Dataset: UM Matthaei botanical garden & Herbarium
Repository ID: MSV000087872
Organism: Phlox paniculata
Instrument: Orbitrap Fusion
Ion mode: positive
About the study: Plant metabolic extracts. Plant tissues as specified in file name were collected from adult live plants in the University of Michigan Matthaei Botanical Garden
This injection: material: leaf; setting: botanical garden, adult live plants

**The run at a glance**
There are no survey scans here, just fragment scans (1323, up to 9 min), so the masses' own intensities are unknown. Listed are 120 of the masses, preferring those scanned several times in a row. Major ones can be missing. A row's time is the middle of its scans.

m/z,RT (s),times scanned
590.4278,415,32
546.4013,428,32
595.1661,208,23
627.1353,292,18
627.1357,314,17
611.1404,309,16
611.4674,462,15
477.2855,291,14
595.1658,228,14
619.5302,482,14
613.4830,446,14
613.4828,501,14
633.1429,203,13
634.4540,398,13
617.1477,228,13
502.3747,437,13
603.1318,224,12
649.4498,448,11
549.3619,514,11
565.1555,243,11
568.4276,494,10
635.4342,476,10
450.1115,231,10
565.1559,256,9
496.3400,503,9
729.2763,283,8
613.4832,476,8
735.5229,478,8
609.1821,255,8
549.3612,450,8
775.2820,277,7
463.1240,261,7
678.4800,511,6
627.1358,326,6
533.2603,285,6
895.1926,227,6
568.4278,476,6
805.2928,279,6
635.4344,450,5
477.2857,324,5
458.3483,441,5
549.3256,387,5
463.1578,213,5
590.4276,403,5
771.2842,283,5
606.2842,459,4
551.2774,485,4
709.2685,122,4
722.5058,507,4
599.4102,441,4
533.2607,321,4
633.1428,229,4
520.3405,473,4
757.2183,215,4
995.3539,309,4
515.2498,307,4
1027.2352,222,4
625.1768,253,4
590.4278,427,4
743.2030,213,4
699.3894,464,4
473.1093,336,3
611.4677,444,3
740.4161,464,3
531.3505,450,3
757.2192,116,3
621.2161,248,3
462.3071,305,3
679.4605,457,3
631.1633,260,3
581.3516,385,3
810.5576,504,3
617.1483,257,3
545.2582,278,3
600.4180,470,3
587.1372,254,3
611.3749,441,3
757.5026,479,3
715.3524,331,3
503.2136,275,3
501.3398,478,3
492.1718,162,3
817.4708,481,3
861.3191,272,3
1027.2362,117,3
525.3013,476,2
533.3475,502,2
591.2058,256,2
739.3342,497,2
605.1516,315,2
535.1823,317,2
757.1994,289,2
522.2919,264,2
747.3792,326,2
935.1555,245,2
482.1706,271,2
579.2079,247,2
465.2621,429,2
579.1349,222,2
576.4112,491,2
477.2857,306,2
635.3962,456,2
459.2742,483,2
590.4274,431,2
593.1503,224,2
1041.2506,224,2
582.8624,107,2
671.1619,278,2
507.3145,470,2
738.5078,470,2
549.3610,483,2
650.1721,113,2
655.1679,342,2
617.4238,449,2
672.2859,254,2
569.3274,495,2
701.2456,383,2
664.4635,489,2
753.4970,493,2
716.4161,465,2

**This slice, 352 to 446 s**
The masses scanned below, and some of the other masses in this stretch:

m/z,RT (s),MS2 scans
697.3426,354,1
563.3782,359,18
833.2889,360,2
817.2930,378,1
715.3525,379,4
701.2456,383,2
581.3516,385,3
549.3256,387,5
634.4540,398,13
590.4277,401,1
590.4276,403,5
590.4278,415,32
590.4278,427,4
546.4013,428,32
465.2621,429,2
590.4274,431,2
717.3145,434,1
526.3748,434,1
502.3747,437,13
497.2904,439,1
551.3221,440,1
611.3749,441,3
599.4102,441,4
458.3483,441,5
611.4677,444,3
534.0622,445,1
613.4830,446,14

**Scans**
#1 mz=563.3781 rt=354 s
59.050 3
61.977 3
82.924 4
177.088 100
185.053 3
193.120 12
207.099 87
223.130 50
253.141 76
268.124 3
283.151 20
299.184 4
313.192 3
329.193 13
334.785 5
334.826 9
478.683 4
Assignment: Formula candidates: C27H56NaO10+, score 0.10.

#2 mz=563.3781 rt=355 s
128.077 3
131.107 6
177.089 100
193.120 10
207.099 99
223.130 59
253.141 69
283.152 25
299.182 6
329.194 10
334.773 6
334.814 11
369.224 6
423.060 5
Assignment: Formula candidates: C27H56NaO10+, score 0.23.

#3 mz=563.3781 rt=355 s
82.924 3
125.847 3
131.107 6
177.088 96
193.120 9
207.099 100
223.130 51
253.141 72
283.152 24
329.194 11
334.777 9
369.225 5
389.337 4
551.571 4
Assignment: By mass alone: 131.107 C7H15O2+. Formula candidates: C27H56NaO10+, score 0.12.

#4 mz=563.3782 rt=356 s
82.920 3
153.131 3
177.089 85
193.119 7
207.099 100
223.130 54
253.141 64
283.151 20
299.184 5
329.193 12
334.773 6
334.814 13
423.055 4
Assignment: Formula candidates: C27H56NaO10+, score 0.19.

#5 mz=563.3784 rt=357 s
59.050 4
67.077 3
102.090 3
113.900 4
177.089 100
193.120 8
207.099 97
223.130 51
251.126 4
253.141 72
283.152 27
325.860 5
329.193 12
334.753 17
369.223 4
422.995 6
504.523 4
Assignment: Formula candidates: C27H56NaO10+, score 0.09.

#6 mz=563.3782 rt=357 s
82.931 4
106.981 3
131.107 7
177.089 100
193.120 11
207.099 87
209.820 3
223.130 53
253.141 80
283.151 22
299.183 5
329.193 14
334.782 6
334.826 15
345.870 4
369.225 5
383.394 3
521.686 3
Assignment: By mass alone: 131.107 C7H15O2+. Formula candidates: C27H56NaO10+, score 0.11.

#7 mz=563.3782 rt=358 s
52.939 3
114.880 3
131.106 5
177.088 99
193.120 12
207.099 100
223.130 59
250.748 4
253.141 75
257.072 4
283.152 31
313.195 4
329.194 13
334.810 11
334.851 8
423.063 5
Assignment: Formula candidates: C27H56NaO10+, score 0.11.

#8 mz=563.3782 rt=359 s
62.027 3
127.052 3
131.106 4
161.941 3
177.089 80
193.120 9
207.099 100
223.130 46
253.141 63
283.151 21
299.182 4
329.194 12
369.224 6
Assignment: Formula candidates: C27H56NaO10+, score 0.09.

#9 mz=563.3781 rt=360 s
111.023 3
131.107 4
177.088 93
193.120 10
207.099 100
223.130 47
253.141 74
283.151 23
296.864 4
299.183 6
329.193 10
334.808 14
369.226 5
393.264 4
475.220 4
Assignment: Formula candidates: C27H56NaO10+, score 0.12.

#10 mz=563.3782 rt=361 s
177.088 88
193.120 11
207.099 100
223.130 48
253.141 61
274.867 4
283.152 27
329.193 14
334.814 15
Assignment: Formula candidates: C27H56NaO10+, score 0.18.

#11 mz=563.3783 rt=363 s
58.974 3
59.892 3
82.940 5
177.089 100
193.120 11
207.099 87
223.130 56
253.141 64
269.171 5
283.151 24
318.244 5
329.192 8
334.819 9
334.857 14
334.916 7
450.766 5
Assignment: Formula candidates: C27H56NaO10+, score 0.22.

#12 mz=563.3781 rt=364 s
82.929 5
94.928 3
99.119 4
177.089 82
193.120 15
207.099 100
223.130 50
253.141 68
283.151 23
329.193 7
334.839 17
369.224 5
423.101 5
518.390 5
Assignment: Formula candidates: C27H56NaO10+, score 0.27.

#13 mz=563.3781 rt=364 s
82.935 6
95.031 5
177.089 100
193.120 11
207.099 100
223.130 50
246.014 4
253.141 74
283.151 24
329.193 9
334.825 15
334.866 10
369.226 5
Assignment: Formula candidates: C27H56NaO10+, score 0.11.

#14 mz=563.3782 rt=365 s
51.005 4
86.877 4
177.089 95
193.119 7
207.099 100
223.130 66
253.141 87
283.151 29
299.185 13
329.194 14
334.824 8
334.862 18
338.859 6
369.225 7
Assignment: Formula candidates: C27H56NaO10+, score 0.26.

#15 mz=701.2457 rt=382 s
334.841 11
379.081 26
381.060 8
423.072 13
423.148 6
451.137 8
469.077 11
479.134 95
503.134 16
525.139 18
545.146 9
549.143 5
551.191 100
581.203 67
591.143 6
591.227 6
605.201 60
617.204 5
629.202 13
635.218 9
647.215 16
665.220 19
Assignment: Neutral losses: 3 H2O to 647.215. Formula candidates: C33H38FN4O12+, score 0.81. Top candidate: [M+H]+ of C33H37FN4O12. Under C33H38FN4O12+: peaks explained: 647.215 C33H32FN4O9+, 635.218 C32H32FN4O9+, 591.143 C30H24FN2O10+.

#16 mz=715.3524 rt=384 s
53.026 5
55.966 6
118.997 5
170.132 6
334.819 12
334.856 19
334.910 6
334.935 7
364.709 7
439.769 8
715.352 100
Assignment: Best ion formula, uncertain: C33H56NaO15+. Another ion of the same compound would help confirm this.

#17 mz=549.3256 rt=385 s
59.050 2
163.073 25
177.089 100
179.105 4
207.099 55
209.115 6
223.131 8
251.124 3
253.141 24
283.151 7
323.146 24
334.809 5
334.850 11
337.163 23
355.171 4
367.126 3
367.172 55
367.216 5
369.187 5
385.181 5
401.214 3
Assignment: Best ion formula, uncertain: C27H49O11+. Another ion of the same compound would help confirm this. Much of the strong signal is not assigned to this ion.

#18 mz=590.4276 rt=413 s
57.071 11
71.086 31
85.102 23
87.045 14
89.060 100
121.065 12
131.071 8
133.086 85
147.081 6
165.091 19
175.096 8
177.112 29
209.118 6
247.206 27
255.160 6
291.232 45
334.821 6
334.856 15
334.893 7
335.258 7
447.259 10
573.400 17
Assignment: [M+NH4]+ of C31H56O9; a weak lead is CCCCCCCCCc1ccc(OCCOCCOCCOCCOCCOCCOCCOCCO)cc1 or something close to it. Likely class: Phenol ethers.
Chance of each structure for C31H56O9 [M+NH4]+: CCCCCCCCCc1ccc(OCCOCCOCCOCCOCCOCCOCCOCCO)cc1: 30%; CCCCCCC(C)(C)c1ccc(OCCOCCOCCOCCOCCOCCOCCOCCO)cc1: 20%; none of these: 50%
Assigned peaks: 57.071 C4H9+; 71.086 C5H11+; 85.102 C6H13+; 87.045 C4H7O2+; 121.065 C8H9O+; 131.071 C6H11O3+; 147.081 C10H11O+; 165.091 C10H13O2+; 175.096 C8H15O4+; 209.118 C12H17O3+; 247.206 C17H27O+; 255.160 C14H23O4+; 291.232 C19H31O2+; 447.259 C22H39O9+; 573.400 C31H57O9+ loss of NH3

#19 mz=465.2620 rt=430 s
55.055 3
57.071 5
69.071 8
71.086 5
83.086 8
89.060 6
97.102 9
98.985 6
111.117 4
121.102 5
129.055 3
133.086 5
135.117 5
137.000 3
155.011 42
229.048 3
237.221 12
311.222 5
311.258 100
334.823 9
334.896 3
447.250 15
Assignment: Tentatively the lipid LPG 16:1 (C22H43O9P, [M+H-H2O]+).
Assigned peaks: 57.071 C4H9+; 69.071 C5H9+; 71.086 C5H11+; 83.086 C6H11+; 89.060 C4H9O2+; 97.102 C7H13+; 98.985 H4O4P+; 121.102 C9H13+; 133.086 C6H13O3+; 135.117 C10H15+; 155.011 C3H8O5P+; 237.221 C16H29O+; 311.222 C18H31O4+; 311.258 C19H35O3+; 447.250 C22H40O7P+ loss of H2O

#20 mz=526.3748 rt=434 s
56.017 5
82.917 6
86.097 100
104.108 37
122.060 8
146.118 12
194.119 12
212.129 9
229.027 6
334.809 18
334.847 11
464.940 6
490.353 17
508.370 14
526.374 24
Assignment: Neutral losses: 2 H2O to 490.353. Formula candidates: C29H52NO7+, score 0.57. Top candidate: [M+H]+ of C29H51NO7. Under C29H52NO7+: fragments: 490.353 C29H48NO5+, 212.129 C11H18NO3+, 194.119 C11H16NO2+, 146.118 C7H16NO2+, 122.060 C7H8NO+, 104.108 C5H14NO+, 86.097 C5H12N+.

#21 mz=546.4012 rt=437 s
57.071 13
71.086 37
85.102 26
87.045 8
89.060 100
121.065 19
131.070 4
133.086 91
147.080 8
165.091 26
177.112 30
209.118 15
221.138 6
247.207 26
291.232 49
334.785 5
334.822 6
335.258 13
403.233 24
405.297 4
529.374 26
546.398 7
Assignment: [M+NH4]+ of C29H52O8; a weak lead is CCCCCCCCCc1ccc(OCCOCCOCCOCCOCCOCCOCCO)cc1 or something close to it. Likely class: Benzene and substituted derivatives.
Chance of each structure for C29H52O8 [M+NH4]+: CCCCCCCCCc1ccc(OCCOCCOCCOCCOCCOCCOCCO)cc1: 22%; CCCCCCC(C)(C)c1ccc(OCCOCCOCCOCCOCCOCCOCCO)cc1: 18%; none of these: 60%
Assigned peaks: 57.071 C4H9+; 71.086 C5H11+; 85.102 C6H13+; 87.045 C4H7O2+; 121.065 C8H9O+; 131.070 C6H11O3+; 147.080 C10H11O+; 165.091 C10H13O2+; 209.118 C12H17O3+; 247.207 C17H27O+; 291.232 C19H31O2+; 403.233 C20H35O8+; 529.374 C29H53O8+ loss of NH3; 546.398 C29H56NO8+ (precursor)

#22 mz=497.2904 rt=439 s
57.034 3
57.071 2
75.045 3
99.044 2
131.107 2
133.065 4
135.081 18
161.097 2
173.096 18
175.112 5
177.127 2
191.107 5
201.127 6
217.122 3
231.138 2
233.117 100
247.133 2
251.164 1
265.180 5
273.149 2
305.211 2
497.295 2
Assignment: Best ion formula, uncertain: C30H41O6+.
Assigned peaks: 133.065 C9H9O+; 135.081 C9H11O+; 173.096 C12H13O+; 175.112 C12H15O+; 191.107 C12H15O2+; 201.127 C14H17O+; 233.117 C14H17O3+; 265.180 C16H25O3+; 497.295 C30H41O6+ (precursor)

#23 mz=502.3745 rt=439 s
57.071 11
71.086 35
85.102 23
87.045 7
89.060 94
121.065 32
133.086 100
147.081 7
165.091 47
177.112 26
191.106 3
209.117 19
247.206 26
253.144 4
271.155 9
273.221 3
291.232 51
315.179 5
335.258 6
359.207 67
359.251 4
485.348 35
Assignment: Likely formula C27H48O7 ([M+NH4]+, ion C27H52NO7+). Likely class: Benzene and substituted derivatives.
Chance of each structure for C27H48O7 [M+NH4]+: CCCCCCC(C)(C)c1ccc(OCCOCCOCCOCCOCCOCCO)cc1: 21%; CCCCCCCCCc1ccc(OCCOCCOCCOCCOCCOCCO)cc1: 14%; none of these: 65%
Assigned peaks: 57.071 C4H9+; 71.086 C5H11+; 85.102 C6H13+; 87.045 C4H7O2+; 121.065 C8H9O+; 147.081 C10H11O+; 165.091 C10H13O2+; 209.117 C12H17O3+; 247.206 C17H27O+; 271.155 C14H23O5+; 315.179 C16H27O6+; 359.207 C18H31O7+; 485.348 C27H49O7+ loss of NH3

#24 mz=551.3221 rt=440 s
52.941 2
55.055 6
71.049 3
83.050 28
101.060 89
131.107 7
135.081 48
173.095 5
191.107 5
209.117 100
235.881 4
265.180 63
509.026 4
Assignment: Formula candidates: C30H47O9+, score 0.81. Under C30H47O9+: fragments: 265.180 C16H25O3+, 209.117 C12H17O3+, 191.107 C12H15O2+, 173.095 C12H13O+, 135.081 C9H11O+, 131.107 C7H15O2+, 101.060 C5H9O2+, 83.050 C5H7O+, 55.055 C4H7+.

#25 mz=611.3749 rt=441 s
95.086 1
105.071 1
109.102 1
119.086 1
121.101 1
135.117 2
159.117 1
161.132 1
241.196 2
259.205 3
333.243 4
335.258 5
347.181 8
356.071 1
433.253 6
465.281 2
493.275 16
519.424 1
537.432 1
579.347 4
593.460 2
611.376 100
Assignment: Neutral losses: CH4O to 579.347. By mass alone: 161.132 C12H17+, 159.117 C12H15+, 135.117 C10H15+, 121.101 C9H13+, 119.086 C9H11+, 109.102 C8H13+, 105.071 C8H9+, 95.086 C7H11+. Formula candidates: C40H51O5+, score 0.20.

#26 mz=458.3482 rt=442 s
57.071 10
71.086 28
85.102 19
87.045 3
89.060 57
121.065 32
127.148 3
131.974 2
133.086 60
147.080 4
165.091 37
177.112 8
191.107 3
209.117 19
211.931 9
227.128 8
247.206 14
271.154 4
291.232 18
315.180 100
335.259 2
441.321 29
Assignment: Likely formula C25H44O6 ([M+NH4]+, ion C25H48NO6+). Likely class: Benzene and substituted derivatives.
Chance of each structure for C25H44O6 [M+NH4]+: CCCCCCC(C)(C)c1ccc(OCCOCCOCCOCCOCCO)cc1: 28%; CCCCCCCCCc1ccc(OCCOCCOCCOCCOCCO)cc1: 14%; none of these: 58%
Assigned peaks: 57.071 C4H9+; 71.086 C5H11+; 85.102 C6H13+; 121.065 C8H9O+; 147.080 C10H11O+; 165.091 C10H13O2+; 209.117 C12H17O3+; 227.128 C12H19O4+; 247.206 C17H27O+; 315.180 C16H27O6+; 441.321 C25H45O6+ loss of NH3

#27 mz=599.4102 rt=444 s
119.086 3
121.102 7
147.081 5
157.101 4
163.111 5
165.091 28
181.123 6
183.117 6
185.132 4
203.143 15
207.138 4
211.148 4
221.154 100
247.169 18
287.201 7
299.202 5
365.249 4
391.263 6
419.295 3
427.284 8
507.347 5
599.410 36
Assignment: Best ion formula, uncertain: C40H55O4+. Likely class: Prenol lipids.
Assigned peaks: 121.102 C9H13+; 147.081 C10H11O+; 163.111 C11H15O+; 165.091 C10H13O2+; 181.123 C11H17O2+; 183.117 C14H15+; 185.132 C14H17+; 203.143 C14H19O+; 221.154 C14H21O2+; 247.169 C16H23O2+; 287.201 C19H27O2+; 299.202 C20H27O2+; 365.249 C25H33O2+; 391.263 C27H35O2+; 427.284 C27H39O4+; 507.347 C33H47O4+ loss of C7H8; 599.410 C40H55O4+ (precursor)

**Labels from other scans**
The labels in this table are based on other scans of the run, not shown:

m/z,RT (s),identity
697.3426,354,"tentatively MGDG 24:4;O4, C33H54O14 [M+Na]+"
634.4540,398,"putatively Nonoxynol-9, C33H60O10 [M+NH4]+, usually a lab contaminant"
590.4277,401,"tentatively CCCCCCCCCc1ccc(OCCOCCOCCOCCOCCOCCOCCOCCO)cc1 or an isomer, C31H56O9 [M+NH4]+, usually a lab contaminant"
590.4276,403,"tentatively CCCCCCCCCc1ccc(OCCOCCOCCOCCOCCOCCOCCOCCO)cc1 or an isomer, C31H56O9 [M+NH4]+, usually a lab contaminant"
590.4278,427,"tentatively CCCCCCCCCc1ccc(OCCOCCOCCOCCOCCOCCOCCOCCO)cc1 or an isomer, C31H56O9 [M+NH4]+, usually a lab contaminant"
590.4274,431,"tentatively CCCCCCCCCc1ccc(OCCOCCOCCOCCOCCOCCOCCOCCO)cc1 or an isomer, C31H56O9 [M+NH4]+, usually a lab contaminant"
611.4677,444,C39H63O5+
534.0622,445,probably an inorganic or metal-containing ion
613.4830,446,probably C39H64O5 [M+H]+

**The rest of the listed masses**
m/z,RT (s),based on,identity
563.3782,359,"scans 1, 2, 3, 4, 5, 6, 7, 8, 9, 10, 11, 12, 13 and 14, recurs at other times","not assigned (perhaps background, or a peak's tail)"
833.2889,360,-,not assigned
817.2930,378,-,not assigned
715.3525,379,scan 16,tentatively C33H56NaO15+
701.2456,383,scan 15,not assigned
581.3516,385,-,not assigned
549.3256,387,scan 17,tentatively C27H49O11+ (the spectrum may be mixed)
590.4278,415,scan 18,"tentatively CCCCCCCCCc1ccc(OCCOCCOCCOCCOCCOCCOCCOCCO)cc1 or an isomer, C31H56O9 [M+NH4]+, usually a lab contaminant"
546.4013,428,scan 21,"tentatively CCCCCCCCCc1ccc(OCCOCCOCCOCCOCCOCCOCCO)cc1 or an isomer, C29H52O8 [M+NH4]+, usually a lab contaminant"
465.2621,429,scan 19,"tentatively LPG 16:1, C22H43O9P [M+H-H2O]+"
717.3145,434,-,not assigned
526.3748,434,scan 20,not assigned
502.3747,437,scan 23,"probably C27H48O7 [M+NH4]+, in a PEG-type series, so probably a contaminant"
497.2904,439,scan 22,tentatively C30H41O6+
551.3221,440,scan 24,not assigned
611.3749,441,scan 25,not assigned
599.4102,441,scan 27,tentatively C40H55O4+
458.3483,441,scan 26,"probably C25H44O6 [M+NH4]+, in a PEG-type series, so probably a contaminant"